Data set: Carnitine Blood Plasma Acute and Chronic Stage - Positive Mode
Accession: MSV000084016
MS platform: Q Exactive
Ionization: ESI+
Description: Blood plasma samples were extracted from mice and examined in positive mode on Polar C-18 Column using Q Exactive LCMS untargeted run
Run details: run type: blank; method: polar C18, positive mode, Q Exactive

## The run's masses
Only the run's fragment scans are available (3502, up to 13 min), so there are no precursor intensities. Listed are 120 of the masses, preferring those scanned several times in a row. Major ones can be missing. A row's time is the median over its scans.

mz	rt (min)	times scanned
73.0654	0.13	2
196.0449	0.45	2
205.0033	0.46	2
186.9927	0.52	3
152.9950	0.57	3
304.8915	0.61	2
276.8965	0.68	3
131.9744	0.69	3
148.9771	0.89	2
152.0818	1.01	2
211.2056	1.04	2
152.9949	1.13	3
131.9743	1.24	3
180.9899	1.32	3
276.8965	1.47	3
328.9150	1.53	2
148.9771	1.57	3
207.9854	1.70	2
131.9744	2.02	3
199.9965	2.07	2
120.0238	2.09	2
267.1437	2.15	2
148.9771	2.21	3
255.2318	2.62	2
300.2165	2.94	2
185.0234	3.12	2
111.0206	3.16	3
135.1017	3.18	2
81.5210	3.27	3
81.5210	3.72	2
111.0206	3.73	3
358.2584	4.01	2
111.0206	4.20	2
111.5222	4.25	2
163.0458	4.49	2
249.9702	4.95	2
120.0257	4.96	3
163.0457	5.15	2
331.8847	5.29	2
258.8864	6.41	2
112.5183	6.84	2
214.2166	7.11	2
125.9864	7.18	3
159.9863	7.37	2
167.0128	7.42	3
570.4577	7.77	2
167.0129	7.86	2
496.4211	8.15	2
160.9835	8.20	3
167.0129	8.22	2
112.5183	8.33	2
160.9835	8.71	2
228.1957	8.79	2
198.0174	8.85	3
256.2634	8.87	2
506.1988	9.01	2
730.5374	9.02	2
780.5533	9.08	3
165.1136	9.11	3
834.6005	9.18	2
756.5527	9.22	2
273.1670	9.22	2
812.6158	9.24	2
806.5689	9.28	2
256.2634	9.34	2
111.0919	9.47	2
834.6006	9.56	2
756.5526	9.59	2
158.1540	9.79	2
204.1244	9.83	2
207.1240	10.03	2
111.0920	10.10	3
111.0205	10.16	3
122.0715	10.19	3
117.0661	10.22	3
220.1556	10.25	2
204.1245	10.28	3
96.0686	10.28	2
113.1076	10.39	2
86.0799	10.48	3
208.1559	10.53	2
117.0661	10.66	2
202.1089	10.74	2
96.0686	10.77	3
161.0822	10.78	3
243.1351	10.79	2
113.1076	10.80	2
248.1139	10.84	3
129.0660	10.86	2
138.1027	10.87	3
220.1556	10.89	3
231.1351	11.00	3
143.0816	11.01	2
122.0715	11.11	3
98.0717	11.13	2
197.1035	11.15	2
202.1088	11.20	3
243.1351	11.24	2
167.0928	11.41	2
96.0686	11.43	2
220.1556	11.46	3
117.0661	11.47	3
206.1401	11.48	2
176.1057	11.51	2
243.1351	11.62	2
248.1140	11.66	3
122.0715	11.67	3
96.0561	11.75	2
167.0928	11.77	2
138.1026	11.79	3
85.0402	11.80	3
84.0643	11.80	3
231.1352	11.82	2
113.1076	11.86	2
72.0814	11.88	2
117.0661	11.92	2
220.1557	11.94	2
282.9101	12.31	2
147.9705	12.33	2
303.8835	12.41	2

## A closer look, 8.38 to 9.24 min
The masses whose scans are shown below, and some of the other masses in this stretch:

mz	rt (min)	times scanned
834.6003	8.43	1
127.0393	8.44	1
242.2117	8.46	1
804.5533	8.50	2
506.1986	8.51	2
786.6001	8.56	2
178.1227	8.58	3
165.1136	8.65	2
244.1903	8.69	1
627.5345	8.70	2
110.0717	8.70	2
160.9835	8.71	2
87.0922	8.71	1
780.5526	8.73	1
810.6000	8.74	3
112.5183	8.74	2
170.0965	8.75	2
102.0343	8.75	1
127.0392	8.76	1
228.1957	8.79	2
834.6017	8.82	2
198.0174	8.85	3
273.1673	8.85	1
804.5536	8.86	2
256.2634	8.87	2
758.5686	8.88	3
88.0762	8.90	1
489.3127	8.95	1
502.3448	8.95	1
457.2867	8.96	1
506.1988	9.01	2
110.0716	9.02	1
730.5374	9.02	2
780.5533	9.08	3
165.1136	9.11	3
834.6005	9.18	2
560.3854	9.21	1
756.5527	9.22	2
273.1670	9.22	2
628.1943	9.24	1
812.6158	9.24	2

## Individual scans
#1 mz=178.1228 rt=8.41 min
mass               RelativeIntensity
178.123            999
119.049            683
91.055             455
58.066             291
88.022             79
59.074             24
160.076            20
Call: The ion is C11H16NO+. Class: Benzene and substituted derivatives.
Annotated peaks: m/z 178.123 C11H16NO+ (precursor); m/z 119.049 C8H7O+ (C3H9N lost); m/z 91.055 C7H7+ (C4H9NO lost); m/z 58.066 C3H8N+ (C8H8O lost)
Chance of each structure for C11H16NO [M]+: (3-formylphenyl)methyl-trimethylazanium, C[N+](C)(C)Cc1cccc(C=O)c1: 0.34; (2-formylphenyl)methyl-trimethylazanium, C[N+](C)(C)Cc1ccccc1C=O: 0.27; trimethyl(phenacyl)azanium, C[N+](C)(C)CC(=O)c1ccccc1: 0.16; (4-formylphenyl)methyl-trimethylazanium, C[N+](C)(C)Cc1ccc(C=O)cc1: 0.04; none of these: 0.19

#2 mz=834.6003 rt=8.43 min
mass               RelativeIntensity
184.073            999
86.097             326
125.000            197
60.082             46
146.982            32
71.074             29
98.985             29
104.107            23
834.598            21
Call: [M+H]+ of PC 40:6, C48H84NO8P.
Annotated peaks: m/z 834.598 C48H85NO8P+ (precursor); m/z 184.073 C5H15NO4P+; m/z 125.000 C2H6O4P+; m/z 86.097 C5H12N+; m/z 60.082 C3H10N+

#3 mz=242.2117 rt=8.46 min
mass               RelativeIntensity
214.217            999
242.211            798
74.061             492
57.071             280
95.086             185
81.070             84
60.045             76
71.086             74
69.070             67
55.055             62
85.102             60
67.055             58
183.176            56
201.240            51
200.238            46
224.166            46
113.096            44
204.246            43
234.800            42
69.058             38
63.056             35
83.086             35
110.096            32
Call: The ion is C14H28NO2+.
Annotated peaks: m/z 242.211 C14H28NO2+ (precursor); m/z 214.217 C13H28NO+ (CO lost); m/z 183.176 C12H23O+ (C2H5NO lost); m/z 113.096 C7H13O+ (C7H15NO lost); m/z 95.086 C7H11+ (C7H17NO2 lost); m/z 85.102 C6H13+ (C8H15NO2 lost); m/z 81.070 C6H9+ (C8H19NO2 lost); m/z 74.061 C3H8NO+ (C11H20O lost); m/z 71.086 C5H11+ (C9H17NO2 lost); m/z 69.070 C5H9+ (C9H19NO2 lost); m/z 67.055 C5H7+ (C9H21NO2 lost); m/z 60.045 C2H6NO+ (C12H22O lost); m/z 57.071 C4H9+ (C10H19NO2 lost); m/z 55.055 C4H7+ (C10H21NO2 lost)

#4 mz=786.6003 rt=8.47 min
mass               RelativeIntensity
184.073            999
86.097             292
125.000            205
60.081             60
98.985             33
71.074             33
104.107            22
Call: Fragments are those of a phosphatidylcholine. Mass fits PC 36:2, C44H84NO8P, as [M+H]+.
Annotated peaks: m/z 184.073 C5H15NO4P+; m/z 125.000 C2H6O4P+; m/z 86.097 C5H12N+; m/z 60.081 C3H10N+

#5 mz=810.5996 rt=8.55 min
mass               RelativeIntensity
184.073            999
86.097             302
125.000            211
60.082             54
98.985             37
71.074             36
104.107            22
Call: Lipid: PC 38:4 (C46H84NO8P, [M+H]+). Sum composition; the individual chains are not resolved.
Annotated peaks: m/z 184.073 C5H15NO4P+; m/z 125.000 C2H6O4P+; m/z 86.097 C5H12N+; m/z 60.082 C3H10N+

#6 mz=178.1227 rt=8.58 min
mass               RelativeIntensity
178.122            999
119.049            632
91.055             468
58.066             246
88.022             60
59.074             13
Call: The ion is C11H16NO+. Class: Benzene and substituted derivatives.
Annotated peaks: m/z 178.122 C11H16NO+ (precursor); m/z 119.049 C8H7O+ (C3H9N lost); m/z 91.055 C7H7+ (C4H9NO lost); m/z 58.066 C3H8N+ (C8H8O lost)
Chance of each structure for C11H16NO [M]+: (3-formylphenyl)methyl-trimethylazanium, C[N+](C)(C)Cc1cccc(C=O)c1: 0.34; (2-formylphenyl)methyl-trimethylazanium, C[N+](C)(C)Cc1ccccc1C=O: 0.27; trimethyl(phenacyl)azanium, C[N+](C)(C)CC(=O)c1ccccc1: 0.16; (4-formylphenyl)methyl-trimethylazanium, C[N+](C)(C)Cc1ccc(C=O)cc1: 0.04; none of these: 0.19

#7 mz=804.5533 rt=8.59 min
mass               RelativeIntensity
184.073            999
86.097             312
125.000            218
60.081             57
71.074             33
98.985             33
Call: [M+H]+ of PC 38:7, C46H78NO8P (rule-based lipid annotation).
Annotated peaks: m/z 184.073 C5H15NO4P+; m/z 125.000 C2H6O4P+; m/z 86.097 C5H12N+; m/z 60.081 C3H10N+

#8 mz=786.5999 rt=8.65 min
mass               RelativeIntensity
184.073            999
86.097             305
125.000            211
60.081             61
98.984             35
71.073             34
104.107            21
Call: PC 36:2, C44H84NO8P, [M+H]+; phosphatidylcholine by its class-specific fragments. Only the total of carbons and double bonds is known.
Annotated peaks: m/z 184.073 C5H15NO4P+; m/z 125.000 C2H6O4P+; m/z 86.097 C5H12N+; m/z 60.081 C3H10N+

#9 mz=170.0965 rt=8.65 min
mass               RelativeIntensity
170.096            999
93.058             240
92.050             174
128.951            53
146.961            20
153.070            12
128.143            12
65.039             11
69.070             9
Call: The ion is C12H12N+. Class: Benzene and substituted derivatives. May be an in-source fragment.
Annotated peaks: m/z 170.096 C12H12N+ (precursor); m/z 153.070 C12H9+ (NH3 lost); m/z 93.058 C6H7N+•; m/z 92.050 C6H6N+ (C6H6 lost); m/z 65.039 C5H5+ (C7H7N lost)

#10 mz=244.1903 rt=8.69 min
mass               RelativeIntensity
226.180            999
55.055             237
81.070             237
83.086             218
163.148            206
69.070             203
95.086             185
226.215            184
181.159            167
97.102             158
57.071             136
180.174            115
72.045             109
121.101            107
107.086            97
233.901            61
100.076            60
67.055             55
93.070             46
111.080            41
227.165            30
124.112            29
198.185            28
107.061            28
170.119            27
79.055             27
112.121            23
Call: C13H26NO3+; most likely C13H25NO3 as [M+H]+. No structure assigned. Class: Fatty Acyls.
Annotated peaks: m/z 226.180 C13H24NO2+ (H2O lost); m/z 181.159 C12H21O+ (CH5NO2 lost); m/z 180.174 C12H22N+ (CH2O2 + H2O lost); m/z 163.148 C12H19+; m/z 121.101 C9H13+; m/z 111.080 C7H11O+ (C6H15NO2 lost); m/z 107.086 C8H11+; m/z 100.076 C5H10NO+ (C8H16O2 lost); m/z 97.102 C7H13+ (C6H13NO3 lost); m/z 95.086 C7H11+ (C6H15NO3 lost); m/z 93.070 C7H9+; m/z 83.086 C6H11+ (C7H15NO3 lost); m/z 81.070 C6H9+ (C7H17NO3 lost); m/z 72.045 C3H6NO+ (C10H20O2 lost); m/z 69.070 C5H9+ (C8H17NO3 lost); m/z 67.055 C5H7+ (C8H19NO3 lost); m/z 57.071 C4H9+ (C9H17NO3 lost); m/z 55.055 C4H7+ (C9H19NO3 lost)
Chance of each structure for C13H25NO3 [M+H]+: 13-amino-13-oxotridecanoic acid, NC(=O)CCCCCCCCCCCC(=O)O (in silico): 0.21; none of these: 0.79

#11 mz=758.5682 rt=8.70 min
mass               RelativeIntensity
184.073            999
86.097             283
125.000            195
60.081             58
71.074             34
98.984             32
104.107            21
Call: Lipid: PC 34:2 (C42H80NO8P, [M+H]+).
Annotated peaks: m/z 184.073 C5H15NO4P+; m/z 125.000 C2H6O4P+; m/z 86.097 C5H12N+; m/z 60.081 C3H10N+

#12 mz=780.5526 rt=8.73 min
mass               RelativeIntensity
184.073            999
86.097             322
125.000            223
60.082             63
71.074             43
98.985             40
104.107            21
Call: [M+H]+ of PC 36:5, C44H78NO8P (rule-based lipid annotation).
Annotated peaks: m/z 184.073 C5H15NO4P+; m/z 125.000 C2H6O4P+; m/z 86.097 C5H12N+; m/z 60.082 C3H10N+

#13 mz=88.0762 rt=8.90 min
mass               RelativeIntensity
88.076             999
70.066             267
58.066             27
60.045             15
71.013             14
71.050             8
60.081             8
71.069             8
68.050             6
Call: C4H10NO+; most likely C4H9NO as [M+H]+. No structure assigned.
Annotated peaks: m/z 88.076 C4H10NO+ (precursor); m/z 70.066 C4H8N+ (H2O lost); m/z 60.045 C2H6NO+ (C2H4 lost); m/z 58.066 C3H8N+ (CH2O lost)
Chance of each structure for C4H9NO [M+H]+: 2-methylazetidin-2-ol, CC1(O)CCN1: 0.07; 3-aminobut-3-en-2-ol, C=C(N)C(C)O: 0.05; 1-imino-2-methylpropan-2-ol, CC(C)(O)C=N: 0.03; none of these: 0.85

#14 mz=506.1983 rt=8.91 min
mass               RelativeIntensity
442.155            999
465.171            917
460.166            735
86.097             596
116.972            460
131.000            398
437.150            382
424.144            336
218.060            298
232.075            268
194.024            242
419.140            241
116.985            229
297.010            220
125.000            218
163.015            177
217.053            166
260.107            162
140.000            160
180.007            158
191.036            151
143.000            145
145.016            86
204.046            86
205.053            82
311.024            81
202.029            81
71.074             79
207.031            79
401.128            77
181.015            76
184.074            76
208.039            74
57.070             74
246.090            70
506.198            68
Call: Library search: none. Formula: undetermined. Small ions: 86.097 C5H12N+, 57.070 C4H9+.

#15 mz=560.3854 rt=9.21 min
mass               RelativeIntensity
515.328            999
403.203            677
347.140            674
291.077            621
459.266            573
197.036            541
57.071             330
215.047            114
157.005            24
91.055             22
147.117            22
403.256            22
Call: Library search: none. Formula: undetermined. Mass differences fit C2H7N to 515.328. Small ions: 57.071 C4H9+.

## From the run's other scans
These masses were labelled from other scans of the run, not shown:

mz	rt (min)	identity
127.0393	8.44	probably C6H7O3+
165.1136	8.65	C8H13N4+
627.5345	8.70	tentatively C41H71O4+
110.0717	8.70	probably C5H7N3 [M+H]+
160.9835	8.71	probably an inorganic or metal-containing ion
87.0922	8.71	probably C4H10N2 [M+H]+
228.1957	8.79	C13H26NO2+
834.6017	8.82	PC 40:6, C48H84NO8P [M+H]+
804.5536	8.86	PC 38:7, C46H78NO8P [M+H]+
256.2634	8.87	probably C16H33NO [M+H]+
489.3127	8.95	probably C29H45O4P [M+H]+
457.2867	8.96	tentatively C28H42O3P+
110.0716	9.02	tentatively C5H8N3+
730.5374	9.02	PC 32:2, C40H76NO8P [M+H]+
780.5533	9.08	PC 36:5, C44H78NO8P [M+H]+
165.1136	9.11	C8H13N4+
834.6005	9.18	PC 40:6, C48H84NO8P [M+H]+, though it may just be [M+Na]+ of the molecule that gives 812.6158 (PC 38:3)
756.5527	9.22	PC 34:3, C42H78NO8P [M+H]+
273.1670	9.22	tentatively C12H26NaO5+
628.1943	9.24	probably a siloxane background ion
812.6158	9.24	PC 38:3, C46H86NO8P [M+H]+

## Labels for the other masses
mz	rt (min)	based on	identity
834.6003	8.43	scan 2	PC 40:6, C48H84NO8P [M+H]+
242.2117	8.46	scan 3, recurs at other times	C14H28NO2+ (perhaps background, or a peak's tail)
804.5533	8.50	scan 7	PC 38:7, C46H78NO8P [M+H]+
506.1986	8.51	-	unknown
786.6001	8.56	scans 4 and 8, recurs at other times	PC 36:2, C44H84NO8P [M+H]+ (perhaps background, or a peak's tail)
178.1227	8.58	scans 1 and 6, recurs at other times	C11H16NO+ (perhaps background, or a peak's tail)
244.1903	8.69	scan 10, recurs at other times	probably C13H25NO3 [M+H]+ (perhaps background, or a peak's tail)
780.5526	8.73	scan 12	PC 36:5, C44H78NO8P [M+H]+
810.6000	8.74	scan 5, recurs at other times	PC 38:4, C46H84NO8P [M+H]+ (perhaps background, or a peak's tail)
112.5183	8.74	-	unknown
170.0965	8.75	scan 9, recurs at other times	C12H12N+ (perhaps background, or a peak's tail)
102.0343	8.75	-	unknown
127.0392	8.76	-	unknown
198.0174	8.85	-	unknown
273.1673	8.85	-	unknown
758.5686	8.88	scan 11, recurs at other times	PC 34:2, C42H80NO8P [M+H]+ (perhaps background, or a peak's tail)
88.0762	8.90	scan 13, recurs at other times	probably C4H9NO [M+H]+ (perhaps background, or a peak's tail)
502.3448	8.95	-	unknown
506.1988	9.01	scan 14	unknown
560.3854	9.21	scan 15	unknown